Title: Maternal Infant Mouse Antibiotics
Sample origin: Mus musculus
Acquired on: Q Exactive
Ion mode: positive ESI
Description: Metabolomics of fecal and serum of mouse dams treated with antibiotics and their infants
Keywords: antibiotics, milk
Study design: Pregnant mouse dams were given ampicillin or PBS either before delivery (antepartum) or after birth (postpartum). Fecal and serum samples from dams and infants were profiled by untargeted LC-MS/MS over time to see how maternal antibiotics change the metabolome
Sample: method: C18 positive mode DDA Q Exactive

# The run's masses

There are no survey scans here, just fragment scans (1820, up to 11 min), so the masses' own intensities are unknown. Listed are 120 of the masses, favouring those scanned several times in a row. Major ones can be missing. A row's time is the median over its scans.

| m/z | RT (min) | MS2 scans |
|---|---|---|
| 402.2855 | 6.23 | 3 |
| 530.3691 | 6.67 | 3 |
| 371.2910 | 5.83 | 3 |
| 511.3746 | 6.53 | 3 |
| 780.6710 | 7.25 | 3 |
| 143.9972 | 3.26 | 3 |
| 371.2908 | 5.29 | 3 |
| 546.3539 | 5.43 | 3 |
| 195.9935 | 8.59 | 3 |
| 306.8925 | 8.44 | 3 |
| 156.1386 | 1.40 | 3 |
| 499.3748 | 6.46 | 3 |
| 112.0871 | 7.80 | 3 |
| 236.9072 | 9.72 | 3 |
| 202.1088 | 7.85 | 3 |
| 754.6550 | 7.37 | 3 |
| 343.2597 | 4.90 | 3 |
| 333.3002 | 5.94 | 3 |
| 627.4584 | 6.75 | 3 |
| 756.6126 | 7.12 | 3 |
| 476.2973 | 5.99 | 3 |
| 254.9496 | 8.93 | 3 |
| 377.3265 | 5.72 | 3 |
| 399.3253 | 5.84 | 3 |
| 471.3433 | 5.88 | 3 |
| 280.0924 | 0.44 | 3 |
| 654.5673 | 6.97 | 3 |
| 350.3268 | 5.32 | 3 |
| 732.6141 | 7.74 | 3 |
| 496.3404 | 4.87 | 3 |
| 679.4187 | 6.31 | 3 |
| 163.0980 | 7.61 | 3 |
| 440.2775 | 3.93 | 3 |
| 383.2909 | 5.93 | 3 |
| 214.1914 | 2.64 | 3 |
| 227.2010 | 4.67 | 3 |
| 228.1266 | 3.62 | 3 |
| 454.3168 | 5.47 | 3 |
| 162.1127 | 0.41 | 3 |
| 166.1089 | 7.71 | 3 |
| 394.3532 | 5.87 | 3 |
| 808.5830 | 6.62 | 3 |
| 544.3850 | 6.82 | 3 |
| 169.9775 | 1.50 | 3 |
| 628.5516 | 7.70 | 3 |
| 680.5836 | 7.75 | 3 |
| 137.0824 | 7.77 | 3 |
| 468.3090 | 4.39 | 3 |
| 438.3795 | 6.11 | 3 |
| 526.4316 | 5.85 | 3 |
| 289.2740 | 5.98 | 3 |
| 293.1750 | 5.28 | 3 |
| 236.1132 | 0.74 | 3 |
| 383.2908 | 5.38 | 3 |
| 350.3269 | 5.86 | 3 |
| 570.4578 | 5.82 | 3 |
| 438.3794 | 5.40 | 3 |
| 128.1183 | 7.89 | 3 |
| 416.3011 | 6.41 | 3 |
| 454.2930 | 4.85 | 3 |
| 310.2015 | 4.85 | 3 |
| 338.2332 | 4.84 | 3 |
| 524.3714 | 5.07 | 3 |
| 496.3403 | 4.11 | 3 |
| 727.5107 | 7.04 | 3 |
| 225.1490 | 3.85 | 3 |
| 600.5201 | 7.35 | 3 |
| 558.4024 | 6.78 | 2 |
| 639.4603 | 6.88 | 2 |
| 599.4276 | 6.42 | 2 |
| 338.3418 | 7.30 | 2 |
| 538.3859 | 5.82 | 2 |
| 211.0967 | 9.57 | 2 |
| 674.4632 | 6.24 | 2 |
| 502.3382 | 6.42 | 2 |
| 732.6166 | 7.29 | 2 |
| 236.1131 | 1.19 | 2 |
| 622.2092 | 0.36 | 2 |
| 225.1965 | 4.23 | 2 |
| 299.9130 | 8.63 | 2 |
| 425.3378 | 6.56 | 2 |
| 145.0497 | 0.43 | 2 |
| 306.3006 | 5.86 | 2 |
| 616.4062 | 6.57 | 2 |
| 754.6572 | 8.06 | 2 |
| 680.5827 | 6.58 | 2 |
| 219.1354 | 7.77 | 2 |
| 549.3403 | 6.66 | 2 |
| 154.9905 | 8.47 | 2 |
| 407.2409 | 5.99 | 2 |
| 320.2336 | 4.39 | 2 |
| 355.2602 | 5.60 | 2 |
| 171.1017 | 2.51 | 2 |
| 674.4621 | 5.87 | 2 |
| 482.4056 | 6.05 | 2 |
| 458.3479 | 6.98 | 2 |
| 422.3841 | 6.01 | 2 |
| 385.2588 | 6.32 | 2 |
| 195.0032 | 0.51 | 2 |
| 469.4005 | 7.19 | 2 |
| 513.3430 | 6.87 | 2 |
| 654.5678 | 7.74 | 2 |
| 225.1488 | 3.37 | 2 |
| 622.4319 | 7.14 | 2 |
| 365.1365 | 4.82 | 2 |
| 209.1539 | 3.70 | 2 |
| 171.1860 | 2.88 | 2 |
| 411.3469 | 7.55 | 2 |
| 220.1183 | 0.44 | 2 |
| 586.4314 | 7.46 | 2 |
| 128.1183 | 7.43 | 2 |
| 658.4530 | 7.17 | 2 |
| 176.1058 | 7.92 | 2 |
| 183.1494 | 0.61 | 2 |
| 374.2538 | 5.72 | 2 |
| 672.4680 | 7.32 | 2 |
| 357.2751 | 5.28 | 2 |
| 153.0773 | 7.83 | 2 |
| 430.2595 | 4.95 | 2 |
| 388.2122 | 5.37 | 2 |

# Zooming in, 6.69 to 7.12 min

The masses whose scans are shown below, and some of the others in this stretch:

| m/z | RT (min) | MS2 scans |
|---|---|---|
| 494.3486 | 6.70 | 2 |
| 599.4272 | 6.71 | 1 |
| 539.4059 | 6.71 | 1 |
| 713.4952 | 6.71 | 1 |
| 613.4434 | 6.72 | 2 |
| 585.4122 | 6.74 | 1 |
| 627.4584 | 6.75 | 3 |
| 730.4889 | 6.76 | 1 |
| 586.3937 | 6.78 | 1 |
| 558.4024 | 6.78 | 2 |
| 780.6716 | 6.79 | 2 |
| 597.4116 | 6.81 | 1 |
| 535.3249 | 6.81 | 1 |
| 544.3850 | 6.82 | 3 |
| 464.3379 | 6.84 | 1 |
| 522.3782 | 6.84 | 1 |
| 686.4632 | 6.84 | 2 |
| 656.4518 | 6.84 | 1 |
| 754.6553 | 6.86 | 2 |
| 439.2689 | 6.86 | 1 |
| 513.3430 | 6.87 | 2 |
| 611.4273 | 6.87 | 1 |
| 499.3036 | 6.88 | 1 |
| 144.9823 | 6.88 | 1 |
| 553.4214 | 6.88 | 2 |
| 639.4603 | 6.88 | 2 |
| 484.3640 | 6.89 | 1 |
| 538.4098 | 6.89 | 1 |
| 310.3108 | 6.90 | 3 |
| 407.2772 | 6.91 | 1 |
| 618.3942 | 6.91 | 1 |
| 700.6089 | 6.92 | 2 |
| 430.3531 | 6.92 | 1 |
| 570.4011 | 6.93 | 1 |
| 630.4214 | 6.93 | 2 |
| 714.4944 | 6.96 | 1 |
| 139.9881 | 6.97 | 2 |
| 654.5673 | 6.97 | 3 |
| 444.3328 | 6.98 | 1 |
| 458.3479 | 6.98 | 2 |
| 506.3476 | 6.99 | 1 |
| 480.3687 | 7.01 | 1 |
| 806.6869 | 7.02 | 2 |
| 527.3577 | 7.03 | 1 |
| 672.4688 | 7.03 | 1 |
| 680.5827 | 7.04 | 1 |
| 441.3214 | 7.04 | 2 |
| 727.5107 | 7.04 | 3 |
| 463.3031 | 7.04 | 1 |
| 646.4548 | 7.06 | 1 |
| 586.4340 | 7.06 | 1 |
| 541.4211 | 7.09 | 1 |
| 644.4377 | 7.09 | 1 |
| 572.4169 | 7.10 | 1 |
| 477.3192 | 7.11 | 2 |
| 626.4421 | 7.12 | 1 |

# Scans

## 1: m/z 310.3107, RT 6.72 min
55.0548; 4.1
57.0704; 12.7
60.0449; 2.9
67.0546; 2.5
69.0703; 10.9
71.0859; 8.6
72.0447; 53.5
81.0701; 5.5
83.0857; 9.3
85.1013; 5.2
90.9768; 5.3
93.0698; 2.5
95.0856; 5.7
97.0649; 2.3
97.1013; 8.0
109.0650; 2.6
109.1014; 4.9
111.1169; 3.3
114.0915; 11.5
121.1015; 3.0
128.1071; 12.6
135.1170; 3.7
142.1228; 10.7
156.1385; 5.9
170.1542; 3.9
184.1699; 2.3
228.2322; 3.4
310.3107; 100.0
Probably FA 18:1 amide of dimethylamine, C20H39NO, as [M+H]+. (p = 0.72).
Fragment ions: m/z 55.0548 C4H7+; m/z 57.0704 C4H9+; m/z 60.0449 C2H6NO+; m/z 67.0546 C5H7+; m/z 69.0703 C5H9+; m/z 71.0859 C5H11+; m/z 72.0447 C3H6NO+; m/z 81.0701 C6H9+; m/z 83.0857 C6H11+; m/z 85.1013 C6H13+; m/z 93.0698 C7H9+; m/z 95.0856 C7H11+; m/z 97.0649 C6H9O+; m/z 97.1013 C7H13+; m/z 109.0650 C7H9O+; m/z 109.1014 C8H13+; m/z 111.1169 C8H15+; m/z 114.0915 C6H12NO+; m/z 121.1015 C9H13+; m/z 128.1071 C7H14NO+; m/z 135.1170 C10H15+; m/z 142.1228 C8H16NO+; m/z 156.1385 C9H18NO+; m/z 170.1542 C10H20NO+; m/z 184.1699 C11H22NO+; m/z 228.2322 C14H30NO+ (loss of C6H10); m/z 310.3107 C20H40NO+ precursor

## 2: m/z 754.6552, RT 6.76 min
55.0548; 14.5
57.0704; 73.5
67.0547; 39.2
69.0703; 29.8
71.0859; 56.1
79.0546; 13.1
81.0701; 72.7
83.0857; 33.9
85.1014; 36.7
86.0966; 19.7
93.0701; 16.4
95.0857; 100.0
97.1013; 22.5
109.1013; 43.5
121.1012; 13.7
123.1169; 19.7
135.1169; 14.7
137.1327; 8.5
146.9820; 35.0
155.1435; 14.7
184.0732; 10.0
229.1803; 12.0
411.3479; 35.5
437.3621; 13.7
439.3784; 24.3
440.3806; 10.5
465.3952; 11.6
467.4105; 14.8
Ion formula probably C45H88NO7+.
Fragment ions: m/z 55.0548 C4H7+; m/z 57.0704 C4H9+; m/z 67.0547 C5H7+; m/z 69.0703 C5H9+; m/z 71.0859 C5H11+; m/z 79.0546 C6H7+; m/z 81.0701 C6H9+; m/z 83.0857 C6H11+; m/z 85.1014 C6H13+; m/z 93.0701 C7H9+; m/z 95.0857 C7H11+; m/z 97.1013 C7H13+; m/z 109.1013 C8H13+; m/z 121.1012 C9H13+; m/z 123.1169 C9H15+; m/z 135.1169 C10H15+; m/z 137.1327 C10H17+; m/z 155.1435 C10H19O+; m/z 229.1803 C13H25O3+; m/z 411.3479 C25H47O4+; m/z 437.3621 C27H49O4+; m/z 439.3784 C27H51O4+; m/z 465.3952 C29H53O4+; m/z 467.4105 C29H55O4+

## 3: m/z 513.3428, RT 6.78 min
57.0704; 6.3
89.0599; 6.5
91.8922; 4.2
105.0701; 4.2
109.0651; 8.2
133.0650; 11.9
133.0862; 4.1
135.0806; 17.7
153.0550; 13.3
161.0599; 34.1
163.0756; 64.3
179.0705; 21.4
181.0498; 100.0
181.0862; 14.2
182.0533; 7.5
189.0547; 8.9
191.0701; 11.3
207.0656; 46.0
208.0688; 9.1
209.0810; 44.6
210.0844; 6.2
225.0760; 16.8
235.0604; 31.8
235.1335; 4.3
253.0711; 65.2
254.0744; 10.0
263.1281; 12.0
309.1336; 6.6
Ion C28H49O8+, likely [M+H]+ of C28H48O8; structure open. (p = 0.85).
Fragment ions: m/z 57.0704 C4H9+; m/z 105.0701 C8H9+; m/z 109.0651 C7H9O+; m/z 133.0650 C9H9O+; m/z 135.0806 C9H11O+; m/z 153.0550 C8H9O3+; m/z 161.0599 C10H9O2+; m/z 163.0756 C10H11O2+; m/z 179.0705 C10H11O3+; m/z 181.0498 C9H9O4+; m/z 181.0862 C10H13O3+; m/z 189.0547 C11H9O3+; m/z 191.0701 C11H11O3+; m/z 207.0656 C11H11O4+; m/z 209.0810 C11H13O4+; m/z 225.0760 C11H13O5+; m/z 235.0604 C12H11O5+; m/z 235.1335 C14H19O3+; m/z 253.0711 C12H13O6+; m/z 263.1281 C15H19O4+

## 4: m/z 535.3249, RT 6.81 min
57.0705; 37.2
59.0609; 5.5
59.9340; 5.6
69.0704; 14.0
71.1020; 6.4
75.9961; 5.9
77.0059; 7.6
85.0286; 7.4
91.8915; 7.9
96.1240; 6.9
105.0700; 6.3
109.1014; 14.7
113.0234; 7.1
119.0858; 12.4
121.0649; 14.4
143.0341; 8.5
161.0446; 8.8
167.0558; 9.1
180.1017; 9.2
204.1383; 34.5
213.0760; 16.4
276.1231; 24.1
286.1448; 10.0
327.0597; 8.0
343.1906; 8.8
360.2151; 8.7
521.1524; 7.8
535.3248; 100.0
Elutes with scan 3, and the two masses fit one molecule, C28H48O8, as [M+H]+ there and [M+Na]+ here. So this ion is probably C28H48NaO8+.
Fragment ions: m/z 57.0705 C4H9+; m/z 69.0704 C5H9+; m/z 85.0286 C4H5O2+; m/z 105.0700 C8H9+; m/z 109.1014 C8H13+; m/z 113.0234 C5H5O3+; m/z 119.0858 C9H11+; m/z 121.0649 C8H9O+; m/z 143.0341 C6H7O4+; m/z 161.0446 C6H9O5+; m/z 167.0558 C5H11O6+; m/z 213.0760 C10H13O5+; m/z 535.3248 C28H48NaO8+ precursor

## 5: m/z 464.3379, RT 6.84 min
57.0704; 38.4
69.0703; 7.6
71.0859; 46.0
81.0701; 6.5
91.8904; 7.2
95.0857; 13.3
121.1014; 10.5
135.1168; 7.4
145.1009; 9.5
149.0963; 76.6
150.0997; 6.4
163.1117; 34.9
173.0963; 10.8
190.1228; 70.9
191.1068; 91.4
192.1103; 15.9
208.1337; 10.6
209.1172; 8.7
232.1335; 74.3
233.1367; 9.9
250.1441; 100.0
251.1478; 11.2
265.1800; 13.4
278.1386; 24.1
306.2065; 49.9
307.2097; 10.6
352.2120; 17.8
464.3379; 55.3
Ion formula probably C27H46NO5+. (p = 0.81).
Fragment ions: m/z 57.0704 C4H9+; m/z 69.0703 C5H9+; m/z 71.0859 C5H11+; m/z 81.0701 C6H9+; m/z 95.0857 C7H11+; m/z 121.1014 C9H13+; m/z 135.1168 C10H15+; m/z 145.1009 C11H13+; m/z 149.0963 C10H13O+; m/z 163.1117 C11H15O+; m/z 173.0963 C12H13O+; m/z 190.1228 C12H16NO+; m/z 191.1068 C12H15O2+; m/z 208.1337 C12H18NO2+; m/z 209.1172 C12H17O3+; m/z 232.1335 C14H18NO2+; m/z 250.1441 C14H20NO3+; m/z 265.1800 C16H25O3+; m/z 278.1386 C15H20NO4+; m/z 306.2065 C18H28NO3+; m/z 352.2120 C19H30NO5+; m/z 464.3379 C27H46NO5+ precursor

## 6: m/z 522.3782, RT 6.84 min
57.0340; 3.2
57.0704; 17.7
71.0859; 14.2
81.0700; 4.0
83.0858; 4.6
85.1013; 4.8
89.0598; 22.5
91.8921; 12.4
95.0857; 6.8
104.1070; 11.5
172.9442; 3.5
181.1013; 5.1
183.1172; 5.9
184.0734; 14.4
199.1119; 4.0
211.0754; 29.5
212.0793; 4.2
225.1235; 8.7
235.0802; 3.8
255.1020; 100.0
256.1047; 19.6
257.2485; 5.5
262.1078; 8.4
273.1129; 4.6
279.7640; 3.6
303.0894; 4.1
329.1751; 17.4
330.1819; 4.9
By mass alone: 104.1070 C5H14NO+, 95.0857 C7H11+, 89.0598 C4H9O2+, 71.0859 C5H11+, 57.0704 C4H9+. Often a marker: 89.0598 (polyethylene glycol unit); isomers are possible. No confident formula. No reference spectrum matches.

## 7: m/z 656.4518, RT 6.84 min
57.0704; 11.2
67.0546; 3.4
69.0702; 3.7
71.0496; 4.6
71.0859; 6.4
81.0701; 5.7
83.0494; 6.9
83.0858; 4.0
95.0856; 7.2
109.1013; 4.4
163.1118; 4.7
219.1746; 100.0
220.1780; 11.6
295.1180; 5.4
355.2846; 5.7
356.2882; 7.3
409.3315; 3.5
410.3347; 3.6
By mass alone: 95.0856 C7H11+, 83.0494 C5H7O+, 81.0701 C6H9+, 71.0859 C5H11+, 57.0704 C4H9+. No confident formula. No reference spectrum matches.

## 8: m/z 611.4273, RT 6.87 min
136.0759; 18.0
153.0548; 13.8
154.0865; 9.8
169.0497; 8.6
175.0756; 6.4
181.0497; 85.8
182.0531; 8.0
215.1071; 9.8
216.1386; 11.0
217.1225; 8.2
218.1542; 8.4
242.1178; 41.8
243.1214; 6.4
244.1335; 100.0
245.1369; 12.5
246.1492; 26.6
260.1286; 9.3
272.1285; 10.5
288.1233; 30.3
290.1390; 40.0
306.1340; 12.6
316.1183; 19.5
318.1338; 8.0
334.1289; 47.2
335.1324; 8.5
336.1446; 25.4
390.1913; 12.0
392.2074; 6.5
Ion formula probably C33H59N2O8+. This ion alone may not settle the call. (p = 0.64).
Fragment ions: m/z 136.0759 C8H10NO+; m/z 153.0548 C8H9O3+; m/z 154.0865 C8H12NO2+; m/z 169.0497 C8H9O4+; m/z 175.0756 C11H11O2+; m/z 181.0497 C9H9O4+; m/z 215.1071 C14H15O2+; m/z 216.1386 C14H18NO+; m/z 217.1225 C14H17O2+; m/z 218.1542 C14H20NO+; m/z 242.1178 C15H16NO2+; m/z 244.1335 C15H18NO2+; m/z 246.1492 C15H20NO2+; m/z 260.1286 C15H18NO3+; m/z 272.1285 C16H18NO3+; m/z 288.1233 C16H18NO4+; m/z 290.1390 C16H20NO4+; m/z 306.1340 C16H20NO5+; m/z 316.1183 C17H18NO5+; m/z 318.1338 C17H20NO5+; m/z 334.1289 C17H20NO6+; m/z 336.1446 C17H22NO6+

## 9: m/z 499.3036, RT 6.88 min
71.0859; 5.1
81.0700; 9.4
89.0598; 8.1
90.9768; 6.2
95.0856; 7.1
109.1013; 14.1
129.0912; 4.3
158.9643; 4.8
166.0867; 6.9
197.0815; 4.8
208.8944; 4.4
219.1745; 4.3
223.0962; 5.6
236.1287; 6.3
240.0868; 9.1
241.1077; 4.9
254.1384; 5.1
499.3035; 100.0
Ion C28H44NaO6+, likely [M+Na]+ of C28H44O6; structure open. This ion alone may not settle the call. (p = 0.85).
Fragment ions: m/z 71.0859 C5H11+; m/z 81.0700 C6H9+; m/z 95.0856 C7H11+; m/z 109.1013 C8H13+; m/z 129.0912 C7H13O2+; m/z 197.0815 C10H13O4+; m/z 219.1745 C15H23O+; m/z 223.0962 C12H15O4+; m/z 241.1077 C12H17O5+; m/z 499.3035 C28H44NaO6+ precursor

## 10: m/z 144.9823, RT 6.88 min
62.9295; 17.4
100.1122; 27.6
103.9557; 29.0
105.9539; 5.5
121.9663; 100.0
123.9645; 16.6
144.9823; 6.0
Likely inorganic or metal-containing ion. (p = 0.80)

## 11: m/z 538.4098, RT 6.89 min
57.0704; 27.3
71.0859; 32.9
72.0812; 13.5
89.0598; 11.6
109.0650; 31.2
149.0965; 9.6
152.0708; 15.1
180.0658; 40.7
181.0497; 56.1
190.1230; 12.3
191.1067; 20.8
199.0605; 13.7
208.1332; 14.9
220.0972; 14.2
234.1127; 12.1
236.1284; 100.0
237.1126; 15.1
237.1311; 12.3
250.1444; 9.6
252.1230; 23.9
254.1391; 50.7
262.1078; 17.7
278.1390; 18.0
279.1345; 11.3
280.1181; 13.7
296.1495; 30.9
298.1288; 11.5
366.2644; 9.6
Ion formula probably C31H56NO6+. (p = 0.59).
Fragment ions: m/z 57.0704 C4H9+; m/z 71.0859 C5H11+; m/z 72.0812 C4H10N+; m/z 109.0650 C7H9O+; m/z 149.0965 C10H13O+; m/z 152.0708 C8H10NO2+; m/z 180.0658 C9H10NO3+; m/z 181.0497 C9H9O4+; m/z 190.1230 C12H16NO+; m/z 191.1067 C12H15O2+; m/z 199.0605 C9H11O5+; m/z 208.1332 C12H18NO2+; m/z 220.0972 C12H14NO3+; m/z 234.1127 C13H16NO3+; m/z 236.1284 C13H18NO3+; m/z 237.1126 C13H17O4+; m/z 250.1444 C14H20NO3+; m/z 252.1230 C13H18NO4+; m/z 254.1391 C13H20NO4+; m/z 262.1078 C14H16NO4+; m/z 278.1390 C15H20NO4+; m/z 280.1181 C14H18NO5+; m/z 296.1495 C15H22NO5+; m/z 298.1288 C14H20NO6+; m/z 366.2644 C21H36NO4+

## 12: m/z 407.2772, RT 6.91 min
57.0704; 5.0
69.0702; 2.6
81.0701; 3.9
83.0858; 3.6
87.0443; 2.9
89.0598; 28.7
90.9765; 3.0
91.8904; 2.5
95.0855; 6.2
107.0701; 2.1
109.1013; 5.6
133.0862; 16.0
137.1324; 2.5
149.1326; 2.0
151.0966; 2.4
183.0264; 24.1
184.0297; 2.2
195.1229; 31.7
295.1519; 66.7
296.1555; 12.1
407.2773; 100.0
Ion C22H40NaO5+, likely [M+Na]+ of C22H40O5; structure open. (p = 0.87). Likely class: Fatty Acyls. This ion alone may not settle the call.
Fragment ions: m/z 57.0704 C4H9+; m/z 81.0701 C6H9+; m/z 83.0858 C6H11+; m/z 87.0443 C4H7O2+; m/z 95.0855 C7H11+; m/z 109.1013 C8H13+; m/z 183.0264 C6H8NaO5+; m/z 195.1229 C8H19O5+; m/z 295.1519 C14H24NaO5+; m/z 407.2773 C22H40NaO5+ precursor

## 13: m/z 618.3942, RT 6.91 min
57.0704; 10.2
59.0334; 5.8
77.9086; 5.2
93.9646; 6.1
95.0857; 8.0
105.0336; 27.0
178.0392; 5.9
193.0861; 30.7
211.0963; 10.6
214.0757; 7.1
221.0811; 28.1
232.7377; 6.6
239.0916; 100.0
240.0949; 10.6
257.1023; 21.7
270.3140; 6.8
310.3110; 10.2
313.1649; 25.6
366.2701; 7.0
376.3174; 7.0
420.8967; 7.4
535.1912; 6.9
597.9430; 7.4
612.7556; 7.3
By mass alone: 95.0857 C7H11+, 57.0704 C4H9+. No confident formula. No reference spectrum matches.

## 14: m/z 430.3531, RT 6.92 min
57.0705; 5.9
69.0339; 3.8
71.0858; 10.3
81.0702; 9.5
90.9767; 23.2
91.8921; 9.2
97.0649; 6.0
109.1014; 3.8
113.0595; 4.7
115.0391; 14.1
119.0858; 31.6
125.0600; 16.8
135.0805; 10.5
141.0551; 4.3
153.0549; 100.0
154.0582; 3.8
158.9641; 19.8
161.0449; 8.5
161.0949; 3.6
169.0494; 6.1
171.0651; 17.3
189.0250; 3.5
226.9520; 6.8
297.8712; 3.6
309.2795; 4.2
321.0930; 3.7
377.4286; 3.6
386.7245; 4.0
By mass alone: 161.0449 C6H9O5+, 153.0549 C8H9O3+, 135.0805 C9H11O+, 125.0600 C7H9O2+, 119.0858 C9H11+, 115.0391 C5H7O3+, 97.0649 C6H9O+, 81.0702 C6H9+, 71.0858 C5H11+, 57.0705 C4H9+. No confident formula. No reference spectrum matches.

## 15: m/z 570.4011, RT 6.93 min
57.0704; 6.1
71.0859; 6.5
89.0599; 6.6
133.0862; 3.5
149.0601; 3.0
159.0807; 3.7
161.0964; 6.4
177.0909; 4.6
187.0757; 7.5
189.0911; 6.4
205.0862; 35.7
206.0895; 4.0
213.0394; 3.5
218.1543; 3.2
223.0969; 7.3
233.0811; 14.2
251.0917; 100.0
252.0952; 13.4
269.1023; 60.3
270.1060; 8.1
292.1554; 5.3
Ion C31H56NO8+, likely [M+NH4]+ of C31H52O8; structure open. (p = 0.73).
Fragment ions: m/z 57.0704 C4H9+; m/z 71.0859 C5H11+; m/z 161.0964 C11H13O+; m/z 177.0909 C11H13O2+; m/z 187.0757 C12H11O2+; m/z 189.0911 C12H13O2+; m/z 205.0862 C12H13O3+; m/z 223.0969 C12H15O4+; m/z 233.0811 C13H13O4+; m/z 251.0917 C13H15O5+; m/z 269.1023 C13H17O6+; m/z 292.1554 C16H22NO4+

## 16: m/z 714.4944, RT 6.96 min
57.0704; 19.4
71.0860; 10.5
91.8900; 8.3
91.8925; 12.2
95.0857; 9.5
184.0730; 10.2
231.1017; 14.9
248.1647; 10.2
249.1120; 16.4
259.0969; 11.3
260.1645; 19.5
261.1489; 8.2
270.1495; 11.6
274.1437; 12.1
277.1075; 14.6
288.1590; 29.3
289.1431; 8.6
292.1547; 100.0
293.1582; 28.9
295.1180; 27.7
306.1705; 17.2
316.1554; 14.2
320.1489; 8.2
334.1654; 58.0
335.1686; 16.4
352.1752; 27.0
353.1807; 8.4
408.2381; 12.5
By mass alone: 95.0857 C7H11+, 71.0860 C5H11+, 57.0704 C4H9+. No confident formula. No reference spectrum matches.

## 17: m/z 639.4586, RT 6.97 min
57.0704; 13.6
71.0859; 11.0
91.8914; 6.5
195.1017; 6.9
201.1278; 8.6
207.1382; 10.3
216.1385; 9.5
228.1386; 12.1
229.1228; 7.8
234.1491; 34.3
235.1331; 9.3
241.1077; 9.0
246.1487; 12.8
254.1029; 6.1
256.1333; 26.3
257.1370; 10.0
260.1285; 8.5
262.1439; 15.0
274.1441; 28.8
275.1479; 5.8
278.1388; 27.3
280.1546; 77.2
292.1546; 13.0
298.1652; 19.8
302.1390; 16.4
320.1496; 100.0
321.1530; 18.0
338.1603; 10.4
Candidate ion formulas, none certain: C35H63N2O8+ 0.79. Assuming C35H63N2O8+: peaks explained: 338.1603 C17H24NO6+, 320.1496 C17H22NO5+, 302.1390 C17H20NO4+, 298.1652 C15H24NO5+, 292.1546 C16H22NO4+, 280.1546 C15H22NO4+, 278.1388 C15H20NO4+, 274.1441 C16H20NO3+, 262.1439 C15H20NO3+, 260.1285 C15H18NO3+, 256.1333 C16H18NO2+, 254.1029 C12H16NO5+, 246.1487 C15H20NO2+, 241.1077 C12H17O5+, 235.1331 C14H19O3+, 234.1491 C14H20NO2+, 229.1228 C15H17O2+, 228.1386 C15H18NO+, 216.1385 C14H18NO+, 207.1382 C13H19O2+, 201.1278 C14H17O+, 195.1017 C11H15O3+, 71.0859 C5H11+, 57.0704 C4H9+. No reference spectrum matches.

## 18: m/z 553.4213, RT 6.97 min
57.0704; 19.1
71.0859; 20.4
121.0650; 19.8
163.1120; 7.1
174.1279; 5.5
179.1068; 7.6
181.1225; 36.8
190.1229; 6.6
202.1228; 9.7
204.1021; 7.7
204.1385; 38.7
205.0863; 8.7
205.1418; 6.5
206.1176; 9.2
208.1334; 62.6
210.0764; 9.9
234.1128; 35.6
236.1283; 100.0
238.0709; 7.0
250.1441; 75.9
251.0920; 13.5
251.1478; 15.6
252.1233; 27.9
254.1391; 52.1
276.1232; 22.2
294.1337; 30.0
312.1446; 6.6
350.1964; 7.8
Candidate ion formulas, none certain: C31H57N2O6+ 0.86. Top candidate: [M+NH4]+ of C31H53NO6. Assuming C31H57N2O6+: assigned ions: 312.1446 C15H22NO6+, 294.1337 C15H20NO5+, 276.1232 C15H18NO4+, 254.1391 C13H20NO4+, 252.1233 C13H18NO4+, 251.0920 C13H15O5+, 250.1441 C14H20NO3+, 238.0709 C11H12NO5+, 236.1283 C13H18NO3+, 234.1128 C13H16NO3+, 210.0764 C10H12NO4+, 208.1334 C12H18NO2+, 206.1176 C12H16NO2+, 205.0863 C12H13O3+, 204.1385 C13H18NO+, 204.1021 C12H14NO2+, 202.1228 C13H16NO+, 190.1229 C12H16NO+, 181.1225 C11H17O2+, 179.1068 C11H15O2+, 174.1279 C12H16N+, 163.1120 C11H15O+, 121.0650 C8H9O+, 71.0859 C5H11+, 57.0704 C4H9+. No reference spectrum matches.

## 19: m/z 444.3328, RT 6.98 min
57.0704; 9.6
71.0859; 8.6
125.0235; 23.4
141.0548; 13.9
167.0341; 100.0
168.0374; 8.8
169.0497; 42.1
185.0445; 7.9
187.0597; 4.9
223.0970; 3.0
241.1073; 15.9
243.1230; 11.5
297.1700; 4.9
By mass alone: 169.0497 C8H9O4+, 141.0548 C7H9O3+, 125.0235 C6H5O3+, 71.0859 C5H11+, 57.0704 C4H9+. No confident formula. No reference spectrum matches.

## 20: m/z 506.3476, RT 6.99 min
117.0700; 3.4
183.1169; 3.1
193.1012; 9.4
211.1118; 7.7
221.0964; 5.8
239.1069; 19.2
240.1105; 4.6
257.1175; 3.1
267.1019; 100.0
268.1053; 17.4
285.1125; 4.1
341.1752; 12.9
Ion formula probably C27H49NNaO6+. This ion alone may not settle the call.

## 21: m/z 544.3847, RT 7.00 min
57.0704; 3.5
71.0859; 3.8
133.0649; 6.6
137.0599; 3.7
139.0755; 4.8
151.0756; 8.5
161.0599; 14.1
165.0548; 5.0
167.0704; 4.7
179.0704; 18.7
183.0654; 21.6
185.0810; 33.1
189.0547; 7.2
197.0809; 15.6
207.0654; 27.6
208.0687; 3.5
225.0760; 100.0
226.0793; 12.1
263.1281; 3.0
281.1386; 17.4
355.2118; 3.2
Ion C29H54NO8+, likely [M+NH4]+ of C29H50O8; structure open. This scan alone may not settle the call. (p = 0.73).
Fragment ions: m/z 133.0649 C9H9O+; m/z 139.0755 C8H11O2+; m/z 151.0756 C9H11O2+; m/z 161.0599 C10H9O2+; m/z 165.0548 C9H9O3+; m/z 167.0704 C9H11O3+; m/z 179.0704 C10H11O3+; m/z 183.0654 C9H11O4+; m/z 185.0810 C9H13O4+; m/z 189.0547 C11H9O3+; m/z 197.0809 C10H13O4+; m/z 207.0654 C11H11O4+; m/z 225.0760 C11H13O5+; m/z 281.1386 C15H21O5+

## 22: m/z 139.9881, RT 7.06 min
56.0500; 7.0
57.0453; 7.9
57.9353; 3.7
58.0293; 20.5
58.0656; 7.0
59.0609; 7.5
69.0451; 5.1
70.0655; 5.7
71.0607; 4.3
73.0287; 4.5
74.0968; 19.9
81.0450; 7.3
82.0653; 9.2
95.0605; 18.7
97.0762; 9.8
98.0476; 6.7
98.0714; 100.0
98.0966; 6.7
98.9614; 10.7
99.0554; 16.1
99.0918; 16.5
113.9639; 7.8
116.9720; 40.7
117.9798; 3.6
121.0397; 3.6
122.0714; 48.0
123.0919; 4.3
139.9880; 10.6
No confident formula. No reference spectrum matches.

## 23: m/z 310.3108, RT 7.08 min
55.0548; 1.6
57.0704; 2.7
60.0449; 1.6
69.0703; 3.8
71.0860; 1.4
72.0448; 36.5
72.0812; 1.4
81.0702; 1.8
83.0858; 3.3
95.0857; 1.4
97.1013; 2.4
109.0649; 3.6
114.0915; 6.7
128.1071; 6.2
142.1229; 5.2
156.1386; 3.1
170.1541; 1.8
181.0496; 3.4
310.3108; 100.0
Probably FA 18:1 amide of dimethylamine, C20H39NO, as [M+H]+. (p = 0.73).
Fragment ions: m/z 55.0548 C4H7+; m/z 57.0704 C4H9+; m/z 60.0449 C2H6NO+; m/z 69.0703 C5H9+; m/z 72.0448 C3H6NO+; m/z 81.0702 C6H9+; m/z 83.0858 C6H11+; m/z 97.1013 C7H13+; m/z 109.0649 C7H9O+; m/z 114.0915 C6H12NO+; m/z 128.1071 C7H14NO+; m/z 142.1229 C8H16NO+; m/z 156.1386 C9H18NO+; m/z 170.1541 C10H20NO+; m/z 310.3108 C20H40NO+ precursor

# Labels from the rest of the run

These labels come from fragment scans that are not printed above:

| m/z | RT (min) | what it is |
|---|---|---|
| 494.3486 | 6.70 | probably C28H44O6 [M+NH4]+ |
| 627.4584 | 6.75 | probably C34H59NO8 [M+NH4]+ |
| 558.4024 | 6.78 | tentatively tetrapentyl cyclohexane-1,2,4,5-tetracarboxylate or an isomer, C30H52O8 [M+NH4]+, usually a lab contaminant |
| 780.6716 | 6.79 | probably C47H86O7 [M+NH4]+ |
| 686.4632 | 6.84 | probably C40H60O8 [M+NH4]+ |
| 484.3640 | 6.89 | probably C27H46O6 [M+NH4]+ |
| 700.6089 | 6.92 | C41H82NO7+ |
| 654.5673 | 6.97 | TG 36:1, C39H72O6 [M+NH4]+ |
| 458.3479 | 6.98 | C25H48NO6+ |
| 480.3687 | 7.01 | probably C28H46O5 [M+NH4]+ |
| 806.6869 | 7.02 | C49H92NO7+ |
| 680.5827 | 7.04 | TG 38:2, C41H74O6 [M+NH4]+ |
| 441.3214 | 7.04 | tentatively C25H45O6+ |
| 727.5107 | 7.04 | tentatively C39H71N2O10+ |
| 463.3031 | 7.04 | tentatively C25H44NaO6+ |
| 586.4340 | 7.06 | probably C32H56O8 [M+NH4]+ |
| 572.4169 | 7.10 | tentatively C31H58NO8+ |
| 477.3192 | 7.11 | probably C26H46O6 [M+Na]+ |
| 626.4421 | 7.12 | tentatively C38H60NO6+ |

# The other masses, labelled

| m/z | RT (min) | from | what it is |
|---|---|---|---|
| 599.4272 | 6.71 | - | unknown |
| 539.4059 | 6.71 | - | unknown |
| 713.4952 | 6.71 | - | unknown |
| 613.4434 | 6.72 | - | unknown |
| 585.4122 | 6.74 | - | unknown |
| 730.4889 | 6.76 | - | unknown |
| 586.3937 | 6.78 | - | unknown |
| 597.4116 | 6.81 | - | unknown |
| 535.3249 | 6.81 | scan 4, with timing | probably [M+Na]+ of the molecule that gives 513.3430 (C28H48O8) |
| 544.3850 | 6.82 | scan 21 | probably C29H50O8 [M+NH4]+ |
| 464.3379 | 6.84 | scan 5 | tentatively C27H46NO5+ |
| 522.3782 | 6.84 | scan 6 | unknown |
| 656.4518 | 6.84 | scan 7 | unknown |
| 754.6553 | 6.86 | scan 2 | tentatively C45H88NO7+ |
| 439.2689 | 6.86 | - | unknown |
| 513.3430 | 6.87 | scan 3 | probably C28H48O8 [M+H]+ |
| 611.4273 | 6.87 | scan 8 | tentatively C33H59N2O8+ |
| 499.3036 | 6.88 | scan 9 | probably C28H44O6 [M+Na]+ |
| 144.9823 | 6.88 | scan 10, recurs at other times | probably an inorganic or metal-containing ion (perhaps background, or a peak's tail) |
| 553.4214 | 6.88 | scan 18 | unknown |
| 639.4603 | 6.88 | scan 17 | unknown |
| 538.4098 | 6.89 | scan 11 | tentatively C31H56NO6+ |
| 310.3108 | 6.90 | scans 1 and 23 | likely FA 18:1 amide of dimethylamine, C20H39NO [M+H]+, usually a lab contaminant |
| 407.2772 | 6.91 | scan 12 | probably C22H40O5 [M+Na]+ |
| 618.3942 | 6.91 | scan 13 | unknown |
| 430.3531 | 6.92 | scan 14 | unknown |
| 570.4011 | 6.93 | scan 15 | probably C31H52O8 [M+NH4]+ |
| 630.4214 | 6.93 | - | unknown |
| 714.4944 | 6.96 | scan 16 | unknown |
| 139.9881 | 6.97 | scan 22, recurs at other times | unknown (perhaps background, or a peak's tail) |
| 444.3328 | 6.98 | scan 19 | unknown |
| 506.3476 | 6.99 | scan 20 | tentatively C27H49NNaO6+ |
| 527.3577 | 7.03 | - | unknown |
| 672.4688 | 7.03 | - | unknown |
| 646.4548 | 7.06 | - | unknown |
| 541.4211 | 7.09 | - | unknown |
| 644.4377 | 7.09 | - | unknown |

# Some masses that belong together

- At 6.87 min, 2 masses probably come from one molecule, C28H48O8: 513.3430 [M+H]+ and 535.3249 [M+Na]+.